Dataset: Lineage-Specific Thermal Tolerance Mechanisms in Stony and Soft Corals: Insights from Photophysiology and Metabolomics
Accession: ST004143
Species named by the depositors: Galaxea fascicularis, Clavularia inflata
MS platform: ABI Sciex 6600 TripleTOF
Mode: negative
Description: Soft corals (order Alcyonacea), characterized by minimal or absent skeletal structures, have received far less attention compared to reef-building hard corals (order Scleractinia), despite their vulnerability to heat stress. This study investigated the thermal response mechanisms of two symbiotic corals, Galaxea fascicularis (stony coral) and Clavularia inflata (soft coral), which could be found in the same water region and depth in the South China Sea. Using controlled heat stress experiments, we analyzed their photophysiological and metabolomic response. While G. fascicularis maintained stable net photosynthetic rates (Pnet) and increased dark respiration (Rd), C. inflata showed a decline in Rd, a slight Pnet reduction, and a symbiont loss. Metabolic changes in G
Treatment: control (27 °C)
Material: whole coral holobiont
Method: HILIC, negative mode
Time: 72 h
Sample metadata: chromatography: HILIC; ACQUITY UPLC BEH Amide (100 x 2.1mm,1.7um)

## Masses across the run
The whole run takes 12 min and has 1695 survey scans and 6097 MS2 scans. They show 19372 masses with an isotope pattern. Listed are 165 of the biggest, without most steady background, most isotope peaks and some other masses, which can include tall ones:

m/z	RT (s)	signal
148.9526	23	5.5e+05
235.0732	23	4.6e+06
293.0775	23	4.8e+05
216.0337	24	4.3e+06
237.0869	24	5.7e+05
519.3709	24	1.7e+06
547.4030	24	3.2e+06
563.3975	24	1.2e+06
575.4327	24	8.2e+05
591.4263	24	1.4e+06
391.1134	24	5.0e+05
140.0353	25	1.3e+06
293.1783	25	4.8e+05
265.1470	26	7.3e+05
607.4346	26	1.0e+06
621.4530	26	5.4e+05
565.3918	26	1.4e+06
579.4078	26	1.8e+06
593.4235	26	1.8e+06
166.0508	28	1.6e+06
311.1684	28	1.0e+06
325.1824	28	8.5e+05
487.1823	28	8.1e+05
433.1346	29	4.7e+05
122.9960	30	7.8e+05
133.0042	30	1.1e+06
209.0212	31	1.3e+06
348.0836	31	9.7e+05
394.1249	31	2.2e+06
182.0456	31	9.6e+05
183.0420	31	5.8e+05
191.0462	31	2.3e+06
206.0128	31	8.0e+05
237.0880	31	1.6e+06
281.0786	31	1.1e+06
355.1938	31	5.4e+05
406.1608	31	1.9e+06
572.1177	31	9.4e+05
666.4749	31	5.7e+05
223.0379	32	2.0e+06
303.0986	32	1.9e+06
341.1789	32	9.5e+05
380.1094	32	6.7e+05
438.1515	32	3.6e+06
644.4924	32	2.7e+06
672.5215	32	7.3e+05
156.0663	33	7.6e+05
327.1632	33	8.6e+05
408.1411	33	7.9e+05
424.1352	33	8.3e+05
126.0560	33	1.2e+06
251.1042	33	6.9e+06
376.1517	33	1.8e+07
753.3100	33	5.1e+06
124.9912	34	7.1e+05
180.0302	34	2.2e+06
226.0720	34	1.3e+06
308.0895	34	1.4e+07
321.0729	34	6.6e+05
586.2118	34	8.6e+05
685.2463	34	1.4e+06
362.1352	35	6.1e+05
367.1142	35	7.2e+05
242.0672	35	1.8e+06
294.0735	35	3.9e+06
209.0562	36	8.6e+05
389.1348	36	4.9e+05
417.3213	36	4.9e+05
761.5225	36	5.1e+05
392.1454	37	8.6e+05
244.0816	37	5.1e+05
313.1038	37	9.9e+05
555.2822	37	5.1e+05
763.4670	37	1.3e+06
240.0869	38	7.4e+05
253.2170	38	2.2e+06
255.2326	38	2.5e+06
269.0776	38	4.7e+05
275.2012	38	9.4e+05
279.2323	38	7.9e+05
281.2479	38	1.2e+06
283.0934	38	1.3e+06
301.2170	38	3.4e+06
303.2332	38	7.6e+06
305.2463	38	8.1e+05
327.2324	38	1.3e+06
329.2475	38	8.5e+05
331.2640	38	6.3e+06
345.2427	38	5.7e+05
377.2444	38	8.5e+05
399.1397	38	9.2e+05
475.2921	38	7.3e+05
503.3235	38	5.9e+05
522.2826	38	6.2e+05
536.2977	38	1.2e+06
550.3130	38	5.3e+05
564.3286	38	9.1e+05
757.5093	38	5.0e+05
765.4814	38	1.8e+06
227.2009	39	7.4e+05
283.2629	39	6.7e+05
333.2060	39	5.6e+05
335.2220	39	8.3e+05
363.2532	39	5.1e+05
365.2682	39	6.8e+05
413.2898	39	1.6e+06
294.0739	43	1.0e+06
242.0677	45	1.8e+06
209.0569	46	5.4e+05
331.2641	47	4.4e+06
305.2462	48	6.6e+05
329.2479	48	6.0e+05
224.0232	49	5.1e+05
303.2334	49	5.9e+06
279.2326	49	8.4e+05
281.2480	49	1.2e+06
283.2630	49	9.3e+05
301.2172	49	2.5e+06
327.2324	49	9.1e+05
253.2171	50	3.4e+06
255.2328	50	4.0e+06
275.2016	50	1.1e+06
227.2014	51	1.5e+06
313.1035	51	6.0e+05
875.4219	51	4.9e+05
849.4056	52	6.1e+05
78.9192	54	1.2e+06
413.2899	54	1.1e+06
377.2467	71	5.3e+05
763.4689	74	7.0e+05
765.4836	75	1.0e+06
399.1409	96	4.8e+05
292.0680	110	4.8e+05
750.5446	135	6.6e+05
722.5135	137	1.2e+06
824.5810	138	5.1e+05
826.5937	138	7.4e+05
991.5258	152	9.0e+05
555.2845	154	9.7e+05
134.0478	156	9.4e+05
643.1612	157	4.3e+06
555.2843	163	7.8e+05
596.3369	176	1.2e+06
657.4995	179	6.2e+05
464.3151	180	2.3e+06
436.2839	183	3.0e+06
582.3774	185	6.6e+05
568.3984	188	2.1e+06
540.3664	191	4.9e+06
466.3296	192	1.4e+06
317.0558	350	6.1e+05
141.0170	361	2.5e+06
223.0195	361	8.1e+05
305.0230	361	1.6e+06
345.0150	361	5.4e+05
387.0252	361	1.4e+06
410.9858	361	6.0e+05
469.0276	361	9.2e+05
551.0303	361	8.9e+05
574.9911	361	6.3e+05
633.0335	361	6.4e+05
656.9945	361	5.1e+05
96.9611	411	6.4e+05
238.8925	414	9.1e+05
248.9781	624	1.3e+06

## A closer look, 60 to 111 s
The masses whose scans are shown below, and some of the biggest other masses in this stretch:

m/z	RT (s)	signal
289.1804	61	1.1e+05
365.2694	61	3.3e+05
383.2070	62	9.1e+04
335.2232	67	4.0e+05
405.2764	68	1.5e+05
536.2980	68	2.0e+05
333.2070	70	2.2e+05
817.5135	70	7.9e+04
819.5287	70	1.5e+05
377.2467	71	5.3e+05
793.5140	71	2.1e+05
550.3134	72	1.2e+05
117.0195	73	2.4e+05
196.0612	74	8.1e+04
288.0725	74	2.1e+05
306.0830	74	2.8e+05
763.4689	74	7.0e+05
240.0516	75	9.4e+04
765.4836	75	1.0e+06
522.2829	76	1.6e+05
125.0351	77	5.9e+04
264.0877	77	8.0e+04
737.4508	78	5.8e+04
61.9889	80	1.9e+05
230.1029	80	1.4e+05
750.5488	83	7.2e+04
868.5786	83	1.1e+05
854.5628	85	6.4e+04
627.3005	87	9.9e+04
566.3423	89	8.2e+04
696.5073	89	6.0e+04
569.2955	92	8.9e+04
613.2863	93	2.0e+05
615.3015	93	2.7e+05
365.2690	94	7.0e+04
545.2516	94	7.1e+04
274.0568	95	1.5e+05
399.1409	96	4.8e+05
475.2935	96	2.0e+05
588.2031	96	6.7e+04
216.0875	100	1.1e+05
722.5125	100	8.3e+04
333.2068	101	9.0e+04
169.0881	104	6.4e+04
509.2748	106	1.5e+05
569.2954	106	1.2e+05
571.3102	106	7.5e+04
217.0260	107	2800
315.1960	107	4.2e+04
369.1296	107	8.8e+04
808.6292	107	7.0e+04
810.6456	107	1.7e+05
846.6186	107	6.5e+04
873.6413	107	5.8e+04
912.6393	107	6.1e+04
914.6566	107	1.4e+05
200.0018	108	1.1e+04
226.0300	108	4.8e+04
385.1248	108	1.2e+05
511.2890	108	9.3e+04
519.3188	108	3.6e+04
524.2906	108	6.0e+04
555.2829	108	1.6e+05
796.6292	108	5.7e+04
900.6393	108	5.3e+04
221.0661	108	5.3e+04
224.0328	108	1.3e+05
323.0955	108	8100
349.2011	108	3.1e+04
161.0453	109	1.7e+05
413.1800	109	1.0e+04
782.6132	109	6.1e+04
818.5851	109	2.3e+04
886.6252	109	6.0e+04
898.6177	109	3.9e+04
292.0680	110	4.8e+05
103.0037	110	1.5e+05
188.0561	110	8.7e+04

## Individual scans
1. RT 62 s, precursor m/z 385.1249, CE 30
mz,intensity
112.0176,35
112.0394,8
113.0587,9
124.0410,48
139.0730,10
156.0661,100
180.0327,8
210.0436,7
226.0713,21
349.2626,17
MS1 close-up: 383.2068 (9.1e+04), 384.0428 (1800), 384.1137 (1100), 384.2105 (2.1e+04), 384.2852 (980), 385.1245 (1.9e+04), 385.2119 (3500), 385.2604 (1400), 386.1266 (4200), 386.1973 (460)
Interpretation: Unassigned.

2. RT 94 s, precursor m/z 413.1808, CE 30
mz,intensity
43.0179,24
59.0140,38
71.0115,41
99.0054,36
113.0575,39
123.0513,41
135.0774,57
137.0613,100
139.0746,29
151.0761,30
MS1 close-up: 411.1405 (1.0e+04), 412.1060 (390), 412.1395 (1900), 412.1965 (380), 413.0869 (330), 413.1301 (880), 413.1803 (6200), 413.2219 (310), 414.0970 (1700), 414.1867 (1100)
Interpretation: Ion formula probably C20H29O9-. This ion alone may not settle the call. Confidence 0.65.
Peak formulas, by exact mass:
43.0179 C2H3O-
59.0140 C2H3O2-
137.0613 C8H9O2-
139.0746 C8H11O2-
151.0761 C9H11O2-

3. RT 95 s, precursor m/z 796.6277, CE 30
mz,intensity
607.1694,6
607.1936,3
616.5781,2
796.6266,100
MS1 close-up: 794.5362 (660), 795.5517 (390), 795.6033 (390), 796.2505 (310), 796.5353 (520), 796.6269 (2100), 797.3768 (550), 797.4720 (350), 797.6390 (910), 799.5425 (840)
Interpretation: Ion formula probably C46H86NO9-. This scan alone may not settle the call.

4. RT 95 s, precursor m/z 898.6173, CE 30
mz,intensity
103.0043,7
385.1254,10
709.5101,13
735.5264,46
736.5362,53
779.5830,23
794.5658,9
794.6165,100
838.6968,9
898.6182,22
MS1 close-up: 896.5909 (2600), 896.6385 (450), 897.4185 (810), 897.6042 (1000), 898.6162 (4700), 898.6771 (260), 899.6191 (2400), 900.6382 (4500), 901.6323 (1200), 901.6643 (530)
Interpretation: Ion formula probably C49H89NO11P-. This ion alone may not settle the call.

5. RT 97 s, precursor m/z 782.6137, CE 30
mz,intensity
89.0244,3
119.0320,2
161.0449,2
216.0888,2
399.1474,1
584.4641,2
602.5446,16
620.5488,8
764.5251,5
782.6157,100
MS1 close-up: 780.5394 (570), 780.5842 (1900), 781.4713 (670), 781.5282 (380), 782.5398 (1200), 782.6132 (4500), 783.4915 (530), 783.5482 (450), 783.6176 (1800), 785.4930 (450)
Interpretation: [M-H]- of HexCer 39:2;O3, C45H85NO9. This scan alone may not settle the call. Confidence 0.91.
Peak formulas, by exact mass:
89.0244 C3H5O3-
161.0449 C6H9O5-
216.0888 C9H14NO5-
620.5488 C35H74NO7- (loss of C10H10O2)
782.6157 C45H84NO9- precursor

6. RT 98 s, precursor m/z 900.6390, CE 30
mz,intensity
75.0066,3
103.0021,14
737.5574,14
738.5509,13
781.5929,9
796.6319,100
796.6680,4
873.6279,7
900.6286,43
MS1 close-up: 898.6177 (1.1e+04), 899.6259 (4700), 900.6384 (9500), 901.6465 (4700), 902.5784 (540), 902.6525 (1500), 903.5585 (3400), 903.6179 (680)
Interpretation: Ion formula probably C49H91NO11P-. This ion alone may not settle the call.

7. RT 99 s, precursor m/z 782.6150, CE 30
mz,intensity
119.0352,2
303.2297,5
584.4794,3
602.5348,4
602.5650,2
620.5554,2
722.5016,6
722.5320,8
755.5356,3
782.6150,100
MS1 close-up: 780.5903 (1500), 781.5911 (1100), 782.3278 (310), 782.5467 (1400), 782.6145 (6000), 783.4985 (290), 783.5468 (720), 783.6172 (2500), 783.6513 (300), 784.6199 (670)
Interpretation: Ion formula probably C45H84NO9-. Confidence 0.66.
Peak formulas, by exact mass:
119.0352 C4H7O4-
303.2297 C20H31O2-
602.5650 C43H72N-
782.6150 C45H84NO9- precursor

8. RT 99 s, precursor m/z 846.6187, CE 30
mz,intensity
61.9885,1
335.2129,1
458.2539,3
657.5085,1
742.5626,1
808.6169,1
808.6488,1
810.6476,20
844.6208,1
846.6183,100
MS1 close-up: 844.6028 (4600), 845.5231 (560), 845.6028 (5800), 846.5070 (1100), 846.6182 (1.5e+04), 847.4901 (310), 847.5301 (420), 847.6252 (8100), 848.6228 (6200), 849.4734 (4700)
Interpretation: Likely the lipid HexCer 41:2;O3 (C47H89NO9, [M+Cl]-). This ion alone may not settle the call. Confidence 0.86.
Peak formulas, by exact mass:
335.2129 C21H32ClO-
810.6476 C47H88NO9- (loss of HCl)
846.6183 C47H89ClNO9- precursor

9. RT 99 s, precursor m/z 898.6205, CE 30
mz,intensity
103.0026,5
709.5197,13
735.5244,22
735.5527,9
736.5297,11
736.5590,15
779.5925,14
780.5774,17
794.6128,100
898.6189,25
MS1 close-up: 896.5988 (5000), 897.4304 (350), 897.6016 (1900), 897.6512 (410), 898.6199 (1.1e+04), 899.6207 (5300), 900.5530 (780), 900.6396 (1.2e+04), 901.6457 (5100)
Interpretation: Ion formula probably C49H89NO11P-. This ion alone may not settle the call.

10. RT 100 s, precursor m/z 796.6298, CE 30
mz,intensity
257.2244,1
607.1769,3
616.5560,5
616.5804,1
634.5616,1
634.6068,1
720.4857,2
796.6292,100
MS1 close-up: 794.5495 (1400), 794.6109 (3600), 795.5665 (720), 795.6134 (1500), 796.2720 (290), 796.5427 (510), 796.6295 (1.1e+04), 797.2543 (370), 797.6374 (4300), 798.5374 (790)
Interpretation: Likely the lipid HexCer 40:2;O3 (C46H87NO9, [M-H]-). This scan alone may not settle the call. Confidence 0.83.
Peak formulas, by exact mass:
257.2244 C19H29-
616.5560 C36H74NO6- (loss of C10H12O3)
616.5804 C44H74N-
796.6292 C46H86NO9- precursor

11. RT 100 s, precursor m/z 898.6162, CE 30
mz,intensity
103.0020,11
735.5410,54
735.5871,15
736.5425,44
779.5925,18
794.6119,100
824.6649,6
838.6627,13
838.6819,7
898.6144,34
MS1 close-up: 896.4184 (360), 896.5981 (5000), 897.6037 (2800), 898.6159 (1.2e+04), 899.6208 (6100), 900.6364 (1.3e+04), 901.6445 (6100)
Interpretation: Ion formula probably C49H89NO11P-. This ion alone may not settle the call.

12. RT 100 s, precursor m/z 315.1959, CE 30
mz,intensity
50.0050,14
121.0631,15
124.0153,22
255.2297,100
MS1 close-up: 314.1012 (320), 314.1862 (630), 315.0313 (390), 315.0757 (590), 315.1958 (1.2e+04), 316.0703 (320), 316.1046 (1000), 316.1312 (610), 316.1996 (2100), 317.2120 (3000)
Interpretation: Ion formula probably C20H27O3-. Some main peaks are unassigned, so the spectrum may be mixed.

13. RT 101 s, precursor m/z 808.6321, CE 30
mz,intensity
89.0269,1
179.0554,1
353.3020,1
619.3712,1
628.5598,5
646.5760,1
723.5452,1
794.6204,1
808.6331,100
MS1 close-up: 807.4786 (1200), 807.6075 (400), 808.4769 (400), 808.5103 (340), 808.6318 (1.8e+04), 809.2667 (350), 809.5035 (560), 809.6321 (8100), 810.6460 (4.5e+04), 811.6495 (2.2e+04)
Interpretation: Ion C47H86NO9-, likely [M-H]- of C47H87NO9; structure open. Confidence 0.85. Likely class: Sphingolipids. This scan alone may not settle the call.
Peak formulas, by exact mass:
179.0554 C6H11O6-
353.3020 C22H41O3-
646.5760 C41H76NO4- (loss of C6H10O5)
723.5452 C42H75O9- (loss of C5H11N)
794.6204 C46H84NO9- (loss of CH2)
808.6331 C47H86NO9- precursor

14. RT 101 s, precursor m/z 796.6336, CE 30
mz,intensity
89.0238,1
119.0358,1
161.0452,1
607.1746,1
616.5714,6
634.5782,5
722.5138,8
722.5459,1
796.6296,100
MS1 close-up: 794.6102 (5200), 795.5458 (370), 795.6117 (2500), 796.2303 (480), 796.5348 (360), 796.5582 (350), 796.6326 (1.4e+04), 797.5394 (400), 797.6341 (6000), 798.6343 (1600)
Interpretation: Ion formula probably C46H86NO9-. Confidence 0.82.
Peak formulas, by exact mass:
89.0238 C3H5O3-
119.0358 C4H7O4-
161.0452 C6H9O5-
616.5714 C40H74NO3- (loss of C6H12O6)
634.5782 C40H76NO4- (loss of C6H10O5)
796.6296 C46H86NO9- precursor

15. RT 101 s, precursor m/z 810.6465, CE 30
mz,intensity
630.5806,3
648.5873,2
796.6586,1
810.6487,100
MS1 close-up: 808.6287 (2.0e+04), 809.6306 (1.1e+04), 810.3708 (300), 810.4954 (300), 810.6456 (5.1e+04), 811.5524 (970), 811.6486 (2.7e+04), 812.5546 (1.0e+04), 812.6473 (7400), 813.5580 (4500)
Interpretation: Appears at about the same time as scan 8, and together they fit one molecule, C47H89NO9, as [M+Cl]- there and [M-H]- here. So this ion is probably C47H88NO9-.
Peak formulas, by exact mass:
630.5806 C41H76NO3- (loss of C6H12O6)
648.5873 C41H78NO4- (loss of C6H10O5)
810.6487 C47H88NO9- precursor

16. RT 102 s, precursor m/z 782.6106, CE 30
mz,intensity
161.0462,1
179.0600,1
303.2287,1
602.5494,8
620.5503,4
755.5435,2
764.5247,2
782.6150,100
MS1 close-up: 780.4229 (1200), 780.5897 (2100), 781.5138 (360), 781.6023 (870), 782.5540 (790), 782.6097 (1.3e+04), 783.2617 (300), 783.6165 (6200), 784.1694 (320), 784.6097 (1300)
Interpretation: [M-H]- of HexCer 39:2;O3, C45H85NO9. This scan alone may not settle the call. Confidence 0.91.
Peak formulas, by exact mass:
161.0462 C6H9O5-
602.5494 C39H72NO3- (loss of C6H12O6)
620.5503 C35H74NO7- (loss of C10H10O2)
782.6150 C45H84NO9- precursor

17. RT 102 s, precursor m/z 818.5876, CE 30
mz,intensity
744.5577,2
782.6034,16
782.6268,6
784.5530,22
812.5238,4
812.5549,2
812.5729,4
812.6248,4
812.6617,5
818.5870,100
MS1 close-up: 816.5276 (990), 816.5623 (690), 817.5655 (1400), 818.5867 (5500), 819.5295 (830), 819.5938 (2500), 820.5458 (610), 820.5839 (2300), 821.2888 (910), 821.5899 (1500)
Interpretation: Appears at about the same time as scan 5, and the two masses fit one molecule, C45H85NO9, as [M-H]- there and [M+Cl]- here. So this ion is probably C45H85ClNO9-.

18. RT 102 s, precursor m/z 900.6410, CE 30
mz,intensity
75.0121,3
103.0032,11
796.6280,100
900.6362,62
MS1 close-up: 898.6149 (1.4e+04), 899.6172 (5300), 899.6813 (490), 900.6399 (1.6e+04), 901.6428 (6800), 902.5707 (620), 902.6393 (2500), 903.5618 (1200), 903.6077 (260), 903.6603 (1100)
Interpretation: Ion formula probably C49H91NO11P-. This ion alone may not settle the call.

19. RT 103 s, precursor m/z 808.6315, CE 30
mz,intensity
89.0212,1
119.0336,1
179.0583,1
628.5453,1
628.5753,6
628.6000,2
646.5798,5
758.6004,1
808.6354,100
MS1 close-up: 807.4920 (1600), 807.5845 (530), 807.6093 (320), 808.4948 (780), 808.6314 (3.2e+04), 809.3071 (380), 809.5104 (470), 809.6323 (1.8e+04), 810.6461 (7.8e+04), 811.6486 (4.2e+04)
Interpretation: Ion C47H86NO9-, likely [M-H]- of C47H87NO9; structure open. Confidence 0.95. Likely class: Sphingolipids.
Peak formulas, by exact mass:
119.0336 C4H7O4-
628.5753 C45H74N-
628.6000 C42H78NO2- (loss of C5H8O7)
646.5798 C41H76NO4- (loss of C6H10O5)
758.6004 C46H80NO7-
808.6354 C47H86NO9- precursor

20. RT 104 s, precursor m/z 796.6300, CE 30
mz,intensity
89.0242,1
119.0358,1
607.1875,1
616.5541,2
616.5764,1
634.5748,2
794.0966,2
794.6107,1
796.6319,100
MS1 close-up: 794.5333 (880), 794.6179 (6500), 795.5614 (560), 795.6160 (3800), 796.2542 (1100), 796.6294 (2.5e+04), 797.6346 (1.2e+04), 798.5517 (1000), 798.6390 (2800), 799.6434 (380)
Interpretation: Ion C46H86NO9-, likely [M-H]- of C46H87NO9; structure open. Confidence 0.91. Likely class: Sphingolipids. This scan alone may not settle the call.
Peak formulas, by exact mass:
89.0242 C3H5O3-
119.0358 C4H7O4-
616.5541 C36H74NO6- (loss of C10H12O3)
616.5764 C44H74N-
634.5748 C40H76NO4- (loss of C6H10O5)
796.6319 C46H86NO9- precursor

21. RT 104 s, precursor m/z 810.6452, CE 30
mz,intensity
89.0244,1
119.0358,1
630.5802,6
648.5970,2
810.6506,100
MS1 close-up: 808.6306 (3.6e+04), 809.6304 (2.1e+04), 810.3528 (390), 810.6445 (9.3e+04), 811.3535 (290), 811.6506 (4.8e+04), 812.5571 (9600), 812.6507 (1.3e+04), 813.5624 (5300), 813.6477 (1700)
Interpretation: Elutes with scan 8, and the two masses fit one molecule, C47H89NO9, as [M+Cl]- there and [M-H]- here. So this ion is probably C47H88NO9-.
Peak formulas, by exact mass:
89.0244 C3H5O3-
119.0358 C4H7O4-
630.5802 C41H76NO3- (loss of C6H12O6)
648.5970 C41H78NO4- (loss of C6H10O5)
810.6506 C47H88NO9- precursor

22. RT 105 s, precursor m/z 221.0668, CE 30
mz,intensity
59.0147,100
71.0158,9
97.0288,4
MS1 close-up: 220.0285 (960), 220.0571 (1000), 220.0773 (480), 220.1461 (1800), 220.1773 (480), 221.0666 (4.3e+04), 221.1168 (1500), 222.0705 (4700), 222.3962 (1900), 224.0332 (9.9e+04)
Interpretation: Ion C8H13O7-, likely [M-H]- of C8H14O7; structure open. Confidence 0.92.
Peak formulas, by exact mass:
59.0147 C2H3O2- (loss of C6H10O5)
97.0288 C5H5O2- (loss of C3H8O5)
Structure candidates for C8H14O7 [M-H]-, most likely first:
CC(=O)OC(C(=O)CO)C(O)C(O)CO (in silico) (0.11)
[(3S,4R,5R)-3,4,5,6-tetrahydroxy-2-oxohexyl] acetate, CC(=O)OCC(=O)C(O)C(O)C(O)CO (0.03)
not listed (0.86)

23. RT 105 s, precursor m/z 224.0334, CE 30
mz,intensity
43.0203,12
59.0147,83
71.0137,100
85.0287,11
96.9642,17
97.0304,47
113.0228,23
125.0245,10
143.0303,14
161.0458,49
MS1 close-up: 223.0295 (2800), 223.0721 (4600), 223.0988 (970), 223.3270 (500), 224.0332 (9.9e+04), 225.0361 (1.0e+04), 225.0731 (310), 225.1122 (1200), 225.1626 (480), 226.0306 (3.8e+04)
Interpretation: Ion formula probably C7H11ClNO5-. Confidence 0.53.
Peak formulas, by exact mass:
43.0203 C2H3O- (loss of C5H8ClNO4)
59.0147 C2H3O2- (loss of C5H8ClNO3)
71.0137 C3H3O2- (loss of C4H8ClNO3)
85.0287 C4H5O2- (loss of C3H6ClNO3)
97.0304 C5H5O2- (loss of C2H6ClNO3)
113.0228 C5H5O3- (loss of C2H6ClNO2)
125.0245 C6H5O3-
161.0458 C6H9O5- (loss of CH2ClN)

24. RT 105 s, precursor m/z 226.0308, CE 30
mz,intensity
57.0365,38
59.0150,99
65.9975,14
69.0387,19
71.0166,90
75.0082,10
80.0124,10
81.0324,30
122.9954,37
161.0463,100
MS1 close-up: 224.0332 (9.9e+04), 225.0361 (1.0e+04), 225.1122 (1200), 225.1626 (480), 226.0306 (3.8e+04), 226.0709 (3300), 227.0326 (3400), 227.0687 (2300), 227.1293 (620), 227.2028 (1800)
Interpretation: By mass alone: 75.0082 C2H3O3-, 59.0150 C2H3O2-.

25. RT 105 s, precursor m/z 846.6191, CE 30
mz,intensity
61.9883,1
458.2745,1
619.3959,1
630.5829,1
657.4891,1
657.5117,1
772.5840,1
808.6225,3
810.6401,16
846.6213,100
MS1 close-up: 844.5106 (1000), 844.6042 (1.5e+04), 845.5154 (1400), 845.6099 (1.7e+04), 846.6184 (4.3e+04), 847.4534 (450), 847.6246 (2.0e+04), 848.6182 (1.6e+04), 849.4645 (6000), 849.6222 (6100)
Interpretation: [M+Cl]- of HexCer 41:2;O3, C47H89NO9. This ion alone may not settle the call. Confidence 0.91.
Peak formulas, by exact mass:
630.5829 C41H76NO3-
772.5840 C44H83ClNO7- (loss of C3H6O2)
810.6401 C47H88NO9- (loss of HCl)
846.6213 C47H89ClNO9- precursor

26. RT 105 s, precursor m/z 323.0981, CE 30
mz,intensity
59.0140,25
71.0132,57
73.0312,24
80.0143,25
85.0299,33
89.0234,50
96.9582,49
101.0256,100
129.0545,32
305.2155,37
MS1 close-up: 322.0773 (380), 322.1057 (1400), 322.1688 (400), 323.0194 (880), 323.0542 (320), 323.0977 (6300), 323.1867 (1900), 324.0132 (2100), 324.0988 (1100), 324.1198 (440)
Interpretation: The ion is C12H19O10-. Confidence 0.95.
Peak formulas, by exact mass:
59.0140 C2H3O2-
71.0132 C3H3O2-
73.0312 C3H5O2-
85.0299 C4H5O2-
89.0234 C3H5O3-
101.0256 C4H5O3-
129.0545 C6H9O3- (loss of C6H10O7)
Structure candidates for C12H20O10 [M-H]-, most likely first:
OC1C2COC3OC(COC(O2)C(O)C1O)C(O)C(O)C3O (0.16)
OCC1OC(O)C(O)C(O)C1OC1OC2COC(C2O)C1O (0.03)
not listed (0.81)

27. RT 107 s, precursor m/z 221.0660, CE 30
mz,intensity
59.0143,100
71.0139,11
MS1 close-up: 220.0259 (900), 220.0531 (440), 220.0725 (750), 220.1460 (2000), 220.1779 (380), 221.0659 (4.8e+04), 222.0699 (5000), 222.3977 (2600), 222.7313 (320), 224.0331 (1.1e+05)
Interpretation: Ion formula probably C8H13O7-. Confidence 0.61.
Peak formulas, by exact mass:
59.0143 C2H3O2- (loss of C6H10O5)
71.0139 C3H3O2- (loss of C5H10O5)
Structure candidates for C8H14O7 [M-H]-, most likely first:
CC(=O)OCC(O)C1OC(O)C(O)C1O (0.10)
CC(=O)OCC1OC(O)C(O)C(O)C1O (0.10)
[(2S,3R,5S,6R)-2,3,4,5,6-pentahydroxycyclohexyl] acetate, CC(=O)OC1C(O)C(O)C(O)C(O)C1O (0.04)
CC(=O)OC1OC(C(O)CO)C(O)C1O (0.03)
not listed (0.73)

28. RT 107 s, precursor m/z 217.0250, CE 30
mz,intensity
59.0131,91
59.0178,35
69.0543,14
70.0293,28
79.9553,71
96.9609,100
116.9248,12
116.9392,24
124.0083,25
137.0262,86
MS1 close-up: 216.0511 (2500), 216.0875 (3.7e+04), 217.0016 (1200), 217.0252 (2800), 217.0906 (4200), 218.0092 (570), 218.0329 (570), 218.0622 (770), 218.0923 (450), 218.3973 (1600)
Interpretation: By mass alone: 70.0293 C3H4NO-, 59.0131 C2H3O2-. The spectrum may be mixed.

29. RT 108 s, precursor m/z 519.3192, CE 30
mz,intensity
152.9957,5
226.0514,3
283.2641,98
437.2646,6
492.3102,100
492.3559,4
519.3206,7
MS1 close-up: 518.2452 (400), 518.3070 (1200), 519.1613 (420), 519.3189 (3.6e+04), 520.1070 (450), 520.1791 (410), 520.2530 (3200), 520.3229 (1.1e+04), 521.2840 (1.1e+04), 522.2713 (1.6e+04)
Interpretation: Neutral losses: HCN to 492.3102. Formula candidates: C25H48N2O7P-, score 0.14.

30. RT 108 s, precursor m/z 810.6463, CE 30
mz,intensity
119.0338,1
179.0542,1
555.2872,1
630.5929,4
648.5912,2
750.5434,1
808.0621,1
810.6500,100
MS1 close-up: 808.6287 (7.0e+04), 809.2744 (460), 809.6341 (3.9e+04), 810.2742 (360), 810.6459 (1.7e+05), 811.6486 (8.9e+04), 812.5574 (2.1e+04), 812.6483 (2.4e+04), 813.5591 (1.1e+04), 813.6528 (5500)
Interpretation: Comes out with scan 8, and together they fit one molecule, C47H89NO9, as [M+Cl]- there and [M-H]- here. That would make the ion C47H88NO9-.
Peak formulas, by exact mass:
119.0338 C4H7O4-
179.0542 C6H11O6-
630.5929 C45H76N-
648.5912 C41H78NO4- (loss of C6H10O5)
810.6500 C47H88NO9- precursor

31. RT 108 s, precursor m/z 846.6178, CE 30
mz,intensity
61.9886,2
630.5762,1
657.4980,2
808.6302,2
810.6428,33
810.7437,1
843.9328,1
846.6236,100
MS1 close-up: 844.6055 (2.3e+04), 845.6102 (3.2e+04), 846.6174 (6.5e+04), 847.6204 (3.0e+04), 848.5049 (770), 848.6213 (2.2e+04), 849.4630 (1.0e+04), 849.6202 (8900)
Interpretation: [M+Cl]- of HexCer 41:2;O3, C47H89NO9. This ion alone may not settle the call. Confidence 0.91.
Peak formulas, by exact mass:
657.4980 C37H69O9- (loss of C10H20ClN)
810.6428 C47H88NO9- (loss of HCl)
846.6236 C47H89ClNO9- precursor

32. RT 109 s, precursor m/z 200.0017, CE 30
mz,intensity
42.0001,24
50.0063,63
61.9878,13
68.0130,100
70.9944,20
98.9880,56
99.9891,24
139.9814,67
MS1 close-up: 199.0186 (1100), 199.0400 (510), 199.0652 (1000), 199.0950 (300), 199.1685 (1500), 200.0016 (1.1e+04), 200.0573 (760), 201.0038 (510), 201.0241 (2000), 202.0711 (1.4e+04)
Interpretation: Neutral losses: C2H4O2 to 139.9814. Formula candidates: C7H6NO4S-, score 0.75. Assuming C7H6NO4S-: assigned ions: 70.9944 C3H3S-, 68.0130 C3H2NO-, 42.0001 CNO-.

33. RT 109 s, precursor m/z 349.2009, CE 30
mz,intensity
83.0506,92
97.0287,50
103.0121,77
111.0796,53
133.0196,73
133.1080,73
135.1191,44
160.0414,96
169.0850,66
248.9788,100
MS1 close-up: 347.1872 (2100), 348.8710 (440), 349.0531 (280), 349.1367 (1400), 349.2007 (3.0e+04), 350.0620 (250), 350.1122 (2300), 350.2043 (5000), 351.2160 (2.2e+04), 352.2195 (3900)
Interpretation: Ion formula probably C20H29O5-.

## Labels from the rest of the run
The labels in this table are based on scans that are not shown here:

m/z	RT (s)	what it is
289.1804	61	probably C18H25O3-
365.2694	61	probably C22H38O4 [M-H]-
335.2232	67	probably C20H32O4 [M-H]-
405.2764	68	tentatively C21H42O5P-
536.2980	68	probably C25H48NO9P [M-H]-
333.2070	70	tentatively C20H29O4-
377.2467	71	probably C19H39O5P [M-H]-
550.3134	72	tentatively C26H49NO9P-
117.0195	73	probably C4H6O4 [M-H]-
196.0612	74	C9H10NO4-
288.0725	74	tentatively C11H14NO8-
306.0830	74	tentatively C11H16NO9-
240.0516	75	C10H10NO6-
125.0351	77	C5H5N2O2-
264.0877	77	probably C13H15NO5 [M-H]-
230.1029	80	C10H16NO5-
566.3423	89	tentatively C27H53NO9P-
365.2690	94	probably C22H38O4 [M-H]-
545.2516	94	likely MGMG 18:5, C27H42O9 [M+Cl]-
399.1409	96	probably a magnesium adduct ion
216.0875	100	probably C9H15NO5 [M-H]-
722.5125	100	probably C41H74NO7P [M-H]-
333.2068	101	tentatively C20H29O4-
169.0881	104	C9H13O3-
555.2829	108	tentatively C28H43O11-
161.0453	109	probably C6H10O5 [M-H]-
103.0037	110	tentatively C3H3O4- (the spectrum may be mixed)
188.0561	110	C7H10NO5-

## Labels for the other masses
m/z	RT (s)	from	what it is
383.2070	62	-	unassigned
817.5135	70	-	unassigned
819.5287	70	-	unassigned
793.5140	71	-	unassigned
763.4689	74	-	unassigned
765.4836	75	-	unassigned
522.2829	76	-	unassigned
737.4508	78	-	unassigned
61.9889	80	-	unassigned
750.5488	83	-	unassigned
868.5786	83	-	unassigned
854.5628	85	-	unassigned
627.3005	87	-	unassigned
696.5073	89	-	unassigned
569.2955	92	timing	probably [M+CH3COO]- of the molecule that gives 545.2516 (likely MGMG 18:5)
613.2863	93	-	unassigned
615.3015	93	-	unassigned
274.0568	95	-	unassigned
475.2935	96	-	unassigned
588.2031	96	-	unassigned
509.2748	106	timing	probably [M-H]- of the molecule that gives 555.2829 (tentatively C27H42O9)
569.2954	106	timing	probably [M+CH3COO]- of the molecule that gives 555.2829 (tentatively C27H42O9)
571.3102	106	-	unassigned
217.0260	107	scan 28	unassigned
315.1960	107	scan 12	tentatively C20H27O3- (the spectrum may be mixed)
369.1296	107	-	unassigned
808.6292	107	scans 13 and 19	probably C47H87NO9 [M-H]-
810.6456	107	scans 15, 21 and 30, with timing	probably [M-H]- of the molecule that gives 846.6186 (likely HexCer 41:2;O3)
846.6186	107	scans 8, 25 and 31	likely HexCer 41:2;O3, C47H89NO9 [M+Cl]-
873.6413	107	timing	probably [M+NO3]- of the molecule that gives 846.6186 (likely HexCer 41:2;O3)
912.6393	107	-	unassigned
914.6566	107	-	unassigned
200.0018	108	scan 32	unassigned
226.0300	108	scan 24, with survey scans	probably an isotope peak of 224.0328
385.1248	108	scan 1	unassigned
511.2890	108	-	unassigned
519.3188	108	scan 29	unassigned
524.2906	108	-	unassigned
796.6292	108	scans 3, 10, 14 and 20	likely HexCer 40:2;O3, C46H87NO9 [M-H]-
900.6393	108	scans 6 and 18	tentatively C49H91NO11P-
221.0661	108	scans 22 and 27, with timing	probably [M+CH3COO]- of the molecule that gives 161.0453 (C6H10O5)
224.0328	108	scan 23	tentatively C7H11ClNO5-
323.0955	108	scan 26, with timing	probably [2M-H]- of the molecule that gives 161.0453 (C6H10O5)
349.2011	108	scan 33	tentatively C20H29O5-
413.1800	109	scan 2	tentatively C20H29O9-
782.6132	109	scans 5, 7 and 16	likely HexCer 39:2;O3, C45H85NO9 [M-H]-
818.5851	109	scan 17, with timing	probably [M+Cl]- of the molecule that gives 782.6132 (likely HexCer 39:2;O3)
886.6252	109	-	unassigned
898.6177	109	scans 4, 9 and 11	tentatively C49H89NO11P-
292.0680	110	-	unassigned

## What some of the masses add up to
- At 94 s, 2 masses probably come from one molecule, likely MGMG 18:5 (C27H42O9): 545.2516 [M+Cl]- and 569.2955 [M+CH3COO]-.
- At 107 s, 3 masses probably come from one molecule, likely HexCer 41:2;O3 (C47H89NO9): 846.6186 [M+Cl]-, 810.6456 [M-H]- and 873.6413 [M+NO3]-.
- At 108 s, 3 masses probably come from one molecule, C27H42O9: 555.2829 [M+HCOO]-, 509.2748 [M-H]- and 569.2954 [M+CH3COO]-.
- At 109 s, 2 masses probably come from one molecule, likely HexCer 39:2;O3 (C45H85NO9): 782.6132 [M-H]- and 818.5851 [M+Cl]-.
- At 109 s, 3 masses probably come from one molecule, C6H10O5: 161.0453 [M-H]-, 221.0661 [M+CH3COO]- and 323.0955 [2M-H]-.